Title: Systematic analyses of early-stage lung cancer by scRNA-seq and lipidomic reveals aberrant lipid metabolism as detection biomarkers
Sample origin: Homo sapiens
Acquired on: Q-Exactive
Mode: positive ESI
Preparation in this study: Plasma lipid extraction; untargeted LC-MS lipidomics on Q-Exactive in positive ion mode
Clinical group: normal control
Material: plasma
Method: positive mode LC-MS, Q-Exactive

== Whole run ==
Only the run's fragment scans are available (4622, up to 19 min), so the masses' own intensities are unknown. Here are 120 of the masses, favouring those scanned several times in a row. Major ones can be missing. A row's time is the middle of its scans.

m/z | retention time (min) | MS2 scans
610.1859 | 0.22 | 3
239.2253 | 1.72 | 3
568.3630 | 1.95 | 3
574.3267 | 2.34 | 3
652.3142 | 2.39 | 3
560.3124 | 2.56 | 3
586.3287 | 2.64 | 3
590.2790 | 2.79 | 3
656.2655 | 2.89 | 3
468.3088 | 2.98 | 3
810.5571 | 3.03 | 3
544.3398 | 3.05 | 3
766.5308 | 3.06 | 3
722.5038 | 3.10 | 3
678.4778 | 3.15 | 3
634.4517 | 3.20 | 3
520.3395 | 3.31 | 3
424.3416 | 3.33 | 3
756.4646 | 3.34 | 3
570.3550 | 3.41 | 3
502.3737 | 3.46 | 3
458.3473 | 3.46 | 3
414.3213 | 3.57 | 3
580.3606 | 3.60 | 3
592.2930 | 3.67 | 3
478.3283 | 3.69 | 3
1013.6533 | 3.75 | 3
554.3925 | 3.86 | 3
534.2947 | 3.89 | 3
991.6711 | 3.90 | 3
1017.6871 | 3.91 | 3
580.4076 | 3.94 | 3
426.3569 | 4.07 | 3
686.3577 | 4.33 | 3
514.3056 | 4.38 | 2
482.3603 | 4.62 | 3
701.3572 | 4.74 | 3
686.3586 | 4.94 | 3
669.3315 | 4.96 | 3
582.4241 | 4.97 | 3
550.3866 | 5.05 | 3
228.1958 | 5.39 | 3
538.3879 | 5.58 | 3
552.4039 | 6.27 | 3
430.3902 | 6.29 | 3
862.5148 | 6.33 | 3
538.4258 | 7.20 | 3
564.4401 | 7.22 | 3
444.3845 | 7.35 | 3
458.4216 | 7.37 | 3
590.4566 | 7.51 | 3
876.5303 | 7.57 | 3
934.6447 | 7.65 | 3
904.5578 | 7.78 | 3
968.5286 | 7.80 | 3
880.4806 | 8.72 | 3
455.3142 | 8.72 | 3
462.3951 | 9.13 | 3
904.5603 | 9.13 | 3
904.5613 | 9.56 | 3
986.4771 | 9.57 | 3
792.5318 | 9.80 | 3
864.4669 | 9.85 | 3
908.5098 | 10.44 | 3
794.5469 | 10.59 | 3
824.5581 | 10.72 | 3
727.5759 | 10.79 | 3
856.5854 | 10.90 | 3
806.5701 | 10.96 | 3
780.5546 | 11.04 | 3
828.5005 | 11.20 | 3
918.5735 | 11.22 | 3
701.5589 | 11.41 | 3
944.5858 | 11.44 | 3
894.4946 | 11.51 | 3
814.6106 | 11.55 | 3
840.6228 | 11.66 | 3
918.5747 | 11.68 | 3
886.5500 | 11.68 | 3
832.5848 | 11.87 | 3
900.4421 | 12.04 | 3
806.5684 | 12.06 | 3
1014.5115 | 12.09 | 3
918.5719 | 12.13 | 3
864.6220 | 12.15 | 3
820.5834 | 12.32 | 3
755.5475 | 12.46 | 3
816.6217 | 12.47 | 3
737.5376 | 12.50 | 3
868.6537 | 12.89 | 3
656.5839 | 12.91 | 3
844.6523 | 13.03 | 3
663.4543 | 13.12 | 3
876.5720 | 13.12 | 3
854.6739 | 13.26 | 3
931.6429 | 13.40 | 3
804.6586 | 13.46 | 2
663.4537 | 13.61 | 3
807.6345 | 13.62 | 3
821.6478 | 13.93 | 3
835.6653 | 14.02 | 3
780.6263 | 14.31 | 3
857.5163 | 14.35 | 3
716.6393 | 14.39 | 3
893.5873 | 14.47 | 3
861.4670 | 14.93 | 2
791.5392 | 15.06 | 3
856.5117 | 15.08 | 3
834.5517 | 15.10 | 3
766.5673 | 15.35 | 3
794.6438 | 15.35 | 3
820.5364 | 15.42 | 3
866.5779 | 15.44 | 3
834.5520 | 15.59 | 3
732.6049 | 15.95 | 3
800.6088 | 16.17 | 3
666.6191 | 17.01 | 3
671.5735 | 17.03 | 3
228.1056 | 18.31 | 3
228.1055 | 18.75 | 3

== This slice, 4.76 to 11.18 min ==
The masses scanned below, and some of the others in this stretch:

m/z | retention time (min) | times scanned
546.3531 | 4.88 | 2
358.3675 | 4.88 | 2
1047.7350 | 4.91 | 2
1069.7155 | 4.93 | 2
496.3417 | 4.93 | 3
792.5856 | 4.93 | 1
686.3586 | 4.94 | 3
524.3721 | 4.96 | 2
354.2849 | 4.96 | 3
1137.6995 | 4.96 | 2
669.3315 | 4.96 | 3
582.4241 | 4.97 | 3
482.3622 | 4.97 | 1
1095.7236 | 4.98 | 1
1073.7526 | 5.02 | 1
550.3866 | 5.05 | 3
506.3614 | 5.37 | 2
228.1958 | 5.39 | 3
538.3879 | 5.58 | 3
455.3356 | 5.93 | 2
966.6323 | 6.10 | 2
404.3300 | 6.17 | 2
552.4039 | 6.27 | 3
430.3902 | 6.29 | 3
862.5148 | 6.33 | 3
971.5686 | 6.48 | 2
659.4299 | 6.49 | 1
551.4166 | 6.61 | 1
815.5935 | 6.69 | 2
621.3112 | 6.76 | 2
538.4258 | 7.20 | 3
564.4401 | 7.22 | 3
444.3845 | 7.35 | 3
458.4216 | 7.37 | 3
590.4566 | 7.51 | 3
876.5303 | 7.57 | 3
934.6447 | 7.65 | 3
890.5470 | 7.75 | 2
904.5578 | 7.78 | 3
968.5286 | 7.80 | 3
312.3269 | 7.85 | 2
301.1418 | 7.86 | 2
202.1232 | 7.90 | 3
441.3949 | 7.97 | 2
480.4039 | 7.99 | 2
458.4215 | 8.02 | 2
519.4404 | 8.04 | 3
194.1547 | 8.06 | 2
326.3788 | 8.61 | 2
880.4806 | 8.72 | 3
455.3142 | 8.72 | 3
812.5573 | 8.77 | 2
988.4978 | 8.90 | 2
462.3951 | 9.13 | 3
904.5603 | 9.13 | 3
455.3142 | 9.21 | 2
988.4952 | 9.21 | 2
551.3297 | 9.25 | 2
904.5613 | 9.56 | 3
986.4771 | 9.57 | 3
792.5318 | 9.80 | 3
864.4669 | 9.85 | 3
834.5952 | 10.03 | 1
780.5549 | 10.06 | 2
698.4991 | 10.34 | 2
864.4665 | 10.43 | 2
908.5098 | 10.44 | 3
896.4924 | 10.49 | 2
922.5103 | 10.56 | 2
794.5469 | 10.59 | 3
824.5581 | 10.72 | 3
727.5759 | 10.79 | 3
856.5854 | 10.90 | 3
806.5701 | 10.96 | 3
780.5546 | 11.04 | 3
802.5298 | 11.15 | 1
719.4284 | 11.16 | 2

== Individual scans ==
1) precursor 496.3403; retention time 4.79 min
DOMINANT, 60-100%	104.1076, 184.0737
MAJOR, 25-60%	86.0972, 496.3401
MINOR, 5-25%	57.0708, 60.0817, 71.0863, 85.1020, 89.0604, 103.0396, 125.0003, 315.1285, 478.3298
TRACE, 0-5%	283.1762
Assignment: Fragments are those of a lysophosphatidylcholine. Mass fits LPC 16:0, C24H50NO7P, as [M+H]+. Branching and the place of the chain on the backbone are not determined.
Assigned peaks: 57.0708 C4H9+ | 60.0817 C3H10N+ | 71.0863 C5H11+ | 85.1020 C6H13+ | 86.0972 C5H12N+ | 103.0396 C4H7O3+ | 104.1076 C5H14NO+ | 125.0003 C2H6O4P+ | 478.3298 C24H49NO6P+ | 496.3401 C24H51NO7P+ (precursor)

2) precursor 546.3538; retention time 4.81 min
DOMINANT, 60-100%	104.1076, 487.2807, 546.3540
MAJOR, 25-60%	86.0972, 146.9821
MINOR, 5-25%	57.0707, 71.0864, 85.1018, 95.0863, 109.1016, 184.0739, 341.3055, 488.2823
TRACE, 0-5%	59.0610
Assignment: The ion is C26H54NNaO7P+. Class: Glycerophospholipids.
Assigned peaks: 57.0707 C4H9+ | 71.0864 C5H11+ | 85.1018 C6H13+ | 86.0972 C5H12N+ | 95.0863 C7H11+ | 104.1076 C5H14NO+ | 109.1016 C8H13+ | 146.9821 C2H5NaO4P+ | 341.3055 C21H41O3+ | 487.2807 C23H45NaO7P+ | 546.3540 C26H54NNaO7P+ (precursor)

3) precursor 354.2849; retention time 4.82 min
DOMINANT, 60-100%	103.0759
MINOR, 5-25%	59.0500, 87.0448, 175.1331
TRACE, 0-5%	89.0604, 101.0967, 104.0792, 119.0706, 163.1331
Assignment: Ion C17H40NO6+, likely [M+NH4]+ of C17H36O6; structure open. Class: Organooxygen compounds.
Candidates for C17H36O6 [M+NH4]+, with the chance of each: CCCCOCCOCCOCOCCOCCOCCCC: 42% | not listed: 58%
Assigned peaks: 59.0500 C3H7O+ | 87.0448 C4H7O2+ | 103.0759 C5H11O2+ | 175.1331 C9H19O3+

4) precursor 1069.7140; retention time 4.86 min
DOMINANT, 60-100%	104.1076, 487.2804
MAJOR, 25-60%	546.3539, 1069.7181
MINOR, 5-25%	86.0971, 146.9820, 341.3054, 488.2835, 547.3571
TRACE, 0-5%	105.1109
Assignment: The ion is C52H108N2NaO14P2+. Class: Glycerophospholipids.
Assigned peaks: 86.0971 C5H12N+ | 104.1076 C5H14NO+ | 1069.7181 C52H108N2NaO14P2+ (precursor)

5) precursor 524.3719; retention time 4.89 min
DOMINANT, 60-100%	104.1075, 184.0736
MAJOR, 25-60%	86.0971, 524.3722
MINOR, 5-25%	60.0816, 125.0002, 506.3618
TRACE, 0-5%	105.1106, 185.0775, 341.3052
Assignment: lysophosphatidylcholine; LPC 18:0; C26H54NO7P; [M+H]+.
Assigned peaks: 60.0816 C3H10N+ | 86.0971 C5H12N+ | 104.1075 C5H14NO+ | 125.0002 C2H6O4P+ | 506.3618 C26H53NO6P+ | 524.3722 C26H55NO7P+ (precursor)

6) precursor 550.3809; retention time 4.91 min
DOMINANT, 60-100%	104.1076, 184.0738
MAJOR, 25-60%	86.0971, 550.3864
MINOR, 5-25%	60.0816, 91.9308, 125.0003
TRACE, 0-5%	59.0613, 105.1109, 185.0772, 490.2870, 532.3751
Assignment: Low-mass fragments fit 104.1076 C5H14NO+, 86.0971 C5H12N+, 60.0816 C3H10N+. Possible markers: 104.1076 (choline). Formula: undetermined. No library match.

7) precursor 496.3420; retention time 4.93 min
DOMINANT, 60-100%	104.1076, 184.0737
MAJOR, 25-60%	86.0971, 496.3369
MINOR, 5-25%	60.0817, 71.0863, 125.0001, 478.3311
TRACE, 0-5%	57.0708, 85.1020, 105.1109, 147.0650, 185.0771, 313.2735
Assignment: Level 3: LPC 16:0 | C24H50NO7P | [M+H]+.
Assigned peaks: 60.0817 C3H10N+ | 71.0863 C5H11+ | 85.1020 C6H13+ | 86.0971 C5H12N+ | 104.1076 C5H14NO+ | 125.0001 C2H6O4P+ | 478.3311 C24H49NO6P+ | 496.3369 C24H51NO7P+ (precursor)

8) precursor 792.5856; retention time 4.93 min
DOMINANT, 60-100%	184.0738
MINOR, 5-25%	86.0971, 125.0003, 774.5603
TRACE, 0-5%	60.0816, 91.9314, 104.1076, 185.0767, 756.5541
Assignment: Likely the lipid PC O-38:6 (C46H82NO7P, [M+H]+). A better scan would help confirm this.
Assigned peaks: 86.0971 C5H12N+ | 104.1076 C5H14NO+ | 125.0003 C2H6O4P+

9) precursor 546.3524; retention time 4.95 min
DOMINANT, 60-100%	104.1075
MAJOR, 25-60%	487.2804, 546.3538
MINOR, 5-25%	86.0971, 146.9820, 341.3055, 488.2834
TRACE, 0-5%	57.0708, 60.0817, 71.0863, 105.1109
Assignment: The ion is C26H54NNaO7P+. Class: Glycerophospholipids.
Assigned peaks: 86.0971 C5H12N+ | 104.1075 C5H14NO+ | 146.9820 C2H5NaO4P+ | 341.3055 C21H41O3+ | 487.2804 C23H45NaO7P+ | 546.3538 C26H54NNaO7P+ (precursor)

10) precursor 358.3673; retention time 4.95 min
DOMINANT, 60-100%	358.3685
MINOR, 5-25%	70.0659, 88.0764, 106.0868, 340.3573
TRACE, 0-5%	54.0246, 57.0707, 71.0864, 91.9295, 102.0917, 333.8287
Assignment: The ion is C22H48NO2+.
Assigned peaks: 57.0707 C4H9+ | 71.0864 C5H11+ | 340.3573 C22H46NO+ | 358.3685 C22H48NO2+ (precursor)

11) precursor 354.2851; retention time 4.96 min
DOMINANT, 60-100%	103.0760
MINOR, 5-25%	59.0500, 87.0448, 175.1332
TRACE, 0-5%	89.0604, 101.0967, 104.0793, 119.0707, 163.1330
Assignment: Ion C17H40NO6+, likely [M+NH4]+ of C17H36O6; structure open. Class: Organooxygen compounds.
Candidates for C17H36O6 [M+NH4]+, with the chance of each: CCCCOCCOCCOCOCCOCCOCCCC: 42% | not listed: 58%
Assigned peaks: 59.0500 C3H7O+ | 87.0448 C4H7O2+ | 103.0760 C5H11O2+ | 175.1332 C9H19O3+

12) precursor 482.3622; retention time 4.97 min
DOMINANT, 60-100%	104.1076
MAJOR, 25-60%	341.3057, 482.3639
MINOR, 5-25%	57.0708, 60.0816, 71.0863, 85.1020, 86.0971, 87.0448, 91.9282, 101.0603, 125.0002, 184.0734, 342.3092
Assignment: Tentative: LPC O-16:0 (C24H52NO6P, [M+H]+). Belongs to ether lysophosphatidylcholine.
Assigned peaks: 57.0708 C4H9+ | 60.0816 C3H10N+ | 71.0863 C5H11+ | 85.1020 C6H13+ | 86.0971 C5H12N+ | 104.1076 C5H14NO+ | 125.0002 C2H6O4P+ | 482.3639 C24H53NO6P+ (precursor)

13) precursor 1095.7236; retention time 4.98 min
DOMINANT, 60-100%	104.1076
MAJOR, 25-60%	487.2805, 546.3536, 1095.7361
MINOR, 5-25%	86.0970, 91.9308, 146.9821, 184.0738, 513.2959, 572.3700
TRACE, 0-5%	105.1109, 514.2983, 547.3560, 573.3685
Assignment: Low-mass fragments fit 104.1076 C5H14NO+, 86.0970 C5H12N+. Possible markers: 104.1076 (choline). Formula: undetermined. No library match.

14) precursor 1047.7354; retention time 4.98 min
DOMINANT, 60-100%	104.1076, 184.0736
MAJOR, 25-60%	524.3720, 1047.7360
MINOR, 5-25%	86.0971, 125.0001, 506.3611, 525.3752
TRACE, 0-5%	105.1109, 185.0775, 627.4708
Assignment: The ion is C52H109N2O14P2+. Class: Glycerophospholipids.
Assigned peaks: 86.0971 C5H12N+ | 104.1076 C5H14NO+ | 1047.7360 C52H109N2O14P2+ (precursor)

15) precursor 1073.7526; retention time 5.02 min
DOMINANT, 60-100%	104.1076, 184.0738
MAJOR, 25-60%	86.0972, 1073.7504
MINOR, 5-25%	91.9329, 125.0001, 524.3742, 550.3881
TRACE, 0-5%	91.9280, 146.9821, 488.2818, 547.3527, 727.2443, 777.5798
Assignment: Low-mass fragments fit 104.1076 C5H14NO+, 86.0972 C5H12N+. Possible markers: 104.1076 (choline). Formula: undetermined. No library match.

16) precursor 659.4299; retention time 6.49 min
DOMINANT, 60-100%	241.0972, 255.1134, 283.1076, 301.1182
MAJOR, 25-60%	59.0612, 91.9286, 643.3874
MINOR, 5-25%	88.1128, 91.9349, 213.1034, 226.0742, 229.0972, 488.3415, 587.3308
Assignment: Low-mass fragments fit 88.1128 C5H14N+, 59.0612 C2H7N2+. Formula: undetermined. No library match.

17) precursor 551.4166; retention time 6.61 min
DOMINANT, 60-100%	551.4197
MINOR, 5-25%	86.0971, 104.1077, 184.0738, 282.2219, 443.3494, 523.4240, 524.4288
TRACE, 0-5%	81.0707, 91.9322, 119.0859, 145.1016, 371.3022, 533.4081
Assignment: Ion formula probably C28H60N2O6P+.
Candidates for C28H59N2O6P [M+H]+, with the chance of each: CCCCCCCCCCCCCCCCCC(=O)NCC(COP(=O)([O-])OCC[N+](C)(C)C)OCC: 16% | not listed: 84%
Assigned peaks: 81.0707 C6H9+ | 86.0971 C5H12N+ | 104.1077 C5H14NO+ | 119.0859 C9H11+ | 145.1016 C11H13+ | 523.4240 C27H60N2O5P+ | 533.4081 C28H58N2O5P+ | 551.4197 C28H60N2O6P+ (precursor)

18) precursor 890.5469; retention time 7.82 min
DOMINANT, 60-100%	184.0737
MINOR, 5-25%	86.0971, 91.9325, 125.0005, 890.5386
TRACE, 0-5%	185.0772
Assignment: Ion formula probably C47H82NNaO11P+. Another ion of the same compound would help confirm this.
Assigned peaks: 86.0971 C5H12N+

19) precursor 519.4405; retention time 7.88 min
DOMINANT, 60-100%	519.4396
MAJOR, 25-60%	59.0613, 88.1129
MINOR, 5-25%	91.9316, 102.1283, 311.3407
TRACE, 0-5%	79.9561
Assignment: The ion is C31H60NaO4+. Another ion of the same compound would help confirm this.

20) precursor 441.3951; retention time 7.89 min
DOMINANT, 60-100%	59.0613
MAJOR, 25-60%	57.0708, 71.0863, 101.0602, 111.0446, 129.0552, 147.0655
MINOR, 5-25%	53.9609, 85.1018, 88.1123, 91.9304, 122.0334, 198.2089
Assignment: Ion C27H53O4+, likely [M+H]+ of C27H52O4; structure open. Class: Fatty Acyls.
Candidates for C27H52O4 [M+H]+, with the chance of each: CCCCCCCCCCCCCOC(=O)CCCCC(=O)OCCCCCCCC (in silico): 14% | not listed: 86%
Assigned peaks: 57.0708 C4H9+ | 71.0863 C5H11+ | 85.1018 C6H13+ | 101.0602 C5H9O2+ | 111.0446 C6H7O2+ | 129.0552 C6H9O3+ | 147.0655 C6H11O4+

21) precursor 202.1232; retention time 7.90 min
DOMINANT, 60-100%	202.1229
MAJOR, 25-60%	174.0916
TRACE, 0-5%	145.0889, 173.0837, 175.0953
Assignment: Tentatively 6-ethoxy-2,4-dimethylquinoline, CCOc1ccc2nc(C)cc(C)c2c1 (C13H15NO, [M+H]+). Class: Quinolines and derivatives.
Candidates for C13H15NO [M+H]+, with the chance of each: 6-ethoxy-2,4-dimethylquinoline, CCOc1ccc2nc(C)cc(C)c2c1: 67% | not listed: 33%
Assigned peaks: 174.0916 C11H12NO+ | 202.1229 C13H16NO+ (precursor)

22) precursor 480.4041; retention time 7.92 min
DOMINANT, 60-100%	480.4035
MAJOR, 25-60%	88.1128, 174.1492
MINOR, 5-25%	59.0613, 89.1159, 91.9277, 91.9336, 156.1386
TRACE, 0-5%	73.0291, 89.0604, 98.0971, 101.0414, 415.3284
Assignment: Ion C27H55NNaO4+, likely [M+Na]+ of C27H55NO4; structure open. Class: Fatty Acyls. Another ion of the same compound would help confirm this.
Assigned peaks: 73.0291 C3H5O2+ | 88.1128 C5H14N+ | 98.0971 C6H12N+ | 156.1386 C9H18NO+ | 174.1492 C9H20NO2+ | 480.4035 C27H55NNaO4+ (precursor)

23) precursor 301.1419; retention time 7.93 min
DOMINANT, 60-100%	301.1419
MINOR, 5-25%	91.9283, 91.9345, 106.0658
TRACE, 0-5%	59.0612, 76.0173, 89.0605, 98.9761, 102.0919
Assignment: Low-mass fragments fit 106.0658 C7H8N+, 89.0605 C4H9O2+, 59.0612 C2H7N2+. Possible markers: 89.0605 (polyethylene glycol unit). Formula: undetermined. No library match.

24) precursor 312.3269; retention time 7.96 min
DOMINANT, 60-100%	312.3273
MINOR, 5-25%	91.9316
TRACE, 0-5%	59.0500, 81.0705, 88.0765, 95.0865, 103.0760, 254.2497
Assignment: Ion formula probably C20H42NO+. A better scan would help confirm this.
Candidates for C20H41NO [M+H]+, with the chance of each: N-octadecan-2-ylacetamide, CCCCCCCCCCCCCCCCC(C)NC(C)=O: 10% | N-octadecylacetamide, CCCCCCCCCCCCCCCCCCNC(C)=O: 8% | 2-(octadecan-4-ylamino)acetaldehyde, CCCCCCCCCCCCCCC(CCC)NCC=O: 4% | not listed: 78%
Assigned peaks: 59.0500 C3H7O+ | 81.0705 C6H9+ | 88.0765 C4H10NO+ | 95.0865 C7H11+ | 254.2497 C16H32NO+ | 312.3273 C20H42NO+ (precursor)

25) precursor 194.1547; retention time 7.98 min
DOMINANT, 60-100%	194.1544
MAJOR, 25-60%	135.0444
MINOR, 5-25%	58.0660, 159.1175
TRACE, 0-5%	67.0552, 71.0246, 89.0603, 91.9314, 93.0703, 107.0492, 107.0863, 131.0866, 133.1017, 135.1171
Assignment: Ion C12H20NO+, likely [M+H]+ of C12H19NO; structure open.

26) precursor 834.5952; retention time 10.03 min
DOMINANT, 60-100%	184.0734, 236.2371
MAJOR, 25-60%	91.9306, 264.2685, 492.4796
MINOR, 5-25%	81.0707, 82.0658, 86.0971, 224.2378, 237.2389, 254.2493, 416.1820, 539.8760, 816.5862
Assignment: Low-mass fragments fit 86.0971 C5H12N+, 82.0658 C5H8N+, 81.0707 C6H9+. Formula: undetermined. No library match.

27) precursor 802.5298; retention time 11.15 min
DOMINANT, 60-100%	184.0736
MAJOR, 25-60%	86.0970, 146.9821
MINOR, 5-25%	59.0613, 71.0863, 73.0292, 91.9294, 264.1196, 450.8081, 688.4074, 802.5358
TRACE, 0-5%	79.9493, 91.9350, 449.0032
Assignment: Ion formula probably C44H78NNaO8P+. Class: Glycerophospholipids.
Assigned peaks: 71.0863 C5H11+ | 73.0292 C3H5O2+ | 86.0970 C5H12N+ | 146.9821 C2H5NaO4P+ | 802.5358 C44H78NNaO8P+ (precursor)

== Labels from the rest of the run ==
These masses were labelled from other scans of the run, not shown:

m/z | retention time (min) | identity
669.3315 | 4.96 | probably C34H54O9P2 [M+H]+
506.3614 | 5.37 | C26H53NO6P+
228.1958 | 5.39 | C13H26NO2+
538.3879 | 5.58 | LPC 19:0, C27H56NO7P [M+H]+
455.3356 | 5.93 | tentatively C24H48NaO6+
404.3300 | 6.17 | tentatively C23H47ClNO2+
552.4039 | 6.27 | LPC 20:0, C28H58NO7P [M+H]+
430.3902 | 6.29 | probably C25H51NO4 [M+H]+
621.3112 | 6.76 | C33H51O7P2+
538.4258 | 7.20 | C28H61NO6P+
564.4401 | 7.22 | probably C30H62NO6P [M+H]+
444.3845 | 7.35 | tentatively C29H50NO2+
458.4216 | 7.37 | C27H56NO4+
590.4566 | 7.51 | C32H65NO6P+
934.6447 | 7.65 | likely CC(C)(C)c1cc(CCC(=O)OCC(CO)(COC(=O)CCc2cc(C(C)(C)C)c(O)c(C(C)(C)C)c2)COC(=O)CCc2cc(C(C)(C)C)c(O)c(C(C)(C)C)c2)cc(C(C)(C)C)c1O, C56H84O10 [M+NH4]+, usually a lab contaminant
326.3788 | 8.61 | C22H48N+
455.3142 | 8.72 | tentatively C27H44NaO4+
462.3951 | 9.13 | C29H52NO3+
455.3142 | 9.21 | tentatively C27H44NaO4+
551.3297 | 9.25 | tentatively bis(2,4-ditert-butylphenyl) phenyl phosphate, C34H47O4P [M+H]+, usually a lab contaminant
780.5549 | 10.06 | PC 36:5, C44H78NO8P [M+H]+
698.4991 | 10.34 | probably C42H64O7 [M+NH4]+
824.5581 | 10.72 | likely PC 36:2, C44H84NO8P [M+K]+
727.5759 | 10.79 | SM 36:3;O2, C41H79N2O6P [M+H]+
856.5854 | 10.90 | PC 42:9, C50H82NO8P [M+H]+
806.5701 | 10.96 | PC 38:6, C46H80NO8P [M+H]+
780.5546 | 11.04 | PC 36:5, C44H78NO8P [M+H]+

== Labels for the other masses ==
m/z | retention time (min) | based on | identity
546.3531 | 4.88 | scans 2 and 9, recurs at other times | C26H54NNaO7P+ (perhaps background, or a peak's tail)
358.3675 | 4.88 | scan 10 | C22H48NO2+
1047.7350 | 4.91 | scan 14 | C52H109N2O14P2+
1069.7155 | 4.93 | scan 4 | C52H108N2NaO14P2+
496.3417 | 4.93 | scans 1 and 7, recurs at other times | LPC 16:0, C24H50NO7P [M+H]+ (perhaps background, or a peak's tail)
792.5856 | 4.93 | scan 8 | likely PC O-38:6, C46H82NO7P [M+H]+
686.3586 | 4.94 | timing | probably [M+NH4]+ of the molecule that gives 669.3315 (C34H54O9P2)
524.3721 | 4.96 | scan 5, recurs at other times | LPC 18:0, C26H54NO7P [M+H]+ (perhaps background, or a peak's tail)
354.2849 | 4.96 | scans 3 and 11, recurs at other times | probably C17H36O6 [M+NH4]+ (perhaps background, or a peak's tail)
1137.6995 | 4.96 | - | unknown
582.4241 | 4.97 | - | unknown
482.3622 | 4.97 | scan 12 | tentatively LPC O-16:0 or an isomer, C24H52NO6P [M+H]+
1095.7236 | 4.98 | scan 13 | unknown
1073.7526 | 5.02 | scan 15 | unknown
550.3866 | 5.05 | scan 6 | unknown
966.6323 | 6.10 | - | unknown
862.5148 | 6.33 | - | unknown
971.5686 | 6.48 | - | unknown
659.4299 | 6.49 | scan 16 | unknown
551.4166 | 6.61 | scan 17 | tentatively C28H60N2O6P+
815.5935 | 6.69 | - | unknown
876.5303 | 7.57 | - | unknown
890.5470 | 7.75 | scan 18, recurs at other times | tentatively C47H82NNaO11P+ (perhaps background, or a peak's tail)
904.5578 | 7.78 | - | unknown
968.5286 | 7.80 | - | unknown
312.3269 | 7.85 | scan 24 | tentatively C20H42NO+
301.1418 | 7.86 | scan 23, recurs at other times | unknown (perhaps background, or a peak's tail)
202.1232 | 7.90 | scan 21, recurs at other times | tentatively 6-ethoxy-2,4-dimethylquinoline, C13H15NO [M+H]+ (perhaps background, or a peak's tail)
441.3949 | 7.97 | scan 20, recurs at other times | probably C27H52O4 [M+H]+ (perhaps background, or a peak's tail)
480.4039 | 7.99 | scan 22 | probably C27H55NO4 [M+Na]+
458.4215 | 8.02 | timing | probably [M+H]+ of the molecule that gives 480.4039 (C27H55NO4)
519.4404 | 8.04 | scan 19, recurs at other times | probably C31H60NaO4+ (perhaps background, or a peak's tail)
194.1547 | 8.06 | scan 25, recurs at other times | probably C12H19NO [M+H]+ (perhaps background, or a peak's tail)
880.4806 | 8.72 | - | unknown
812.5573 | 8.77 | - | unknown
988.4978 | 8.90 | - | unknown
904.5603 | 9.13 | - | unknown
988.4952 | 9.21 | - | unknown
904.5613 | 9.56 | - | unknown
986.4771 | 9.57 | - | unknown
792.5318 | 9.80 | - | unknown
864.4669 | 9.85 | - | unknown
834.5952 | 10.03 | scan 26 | unknown
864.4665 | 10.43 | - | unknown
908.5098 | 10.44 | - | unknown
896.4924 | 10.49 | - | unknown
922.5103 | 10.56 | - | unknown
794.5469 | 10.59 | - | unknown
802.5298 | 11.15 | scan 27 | tentatively C44H78NNaO8P+
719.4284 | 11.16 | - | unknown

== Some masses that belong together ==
- At 4.96 min, 2 masses probably come from one molecule, C34H54O9P2: 669.3315 [M+H]+ and 686.3586 [M+NH4]+.
- At 7.99 min, 2 masses probably come from one molecule, C27H55NO4: 480.4039 [M+Na]+ and 458.4215 [M+H]+.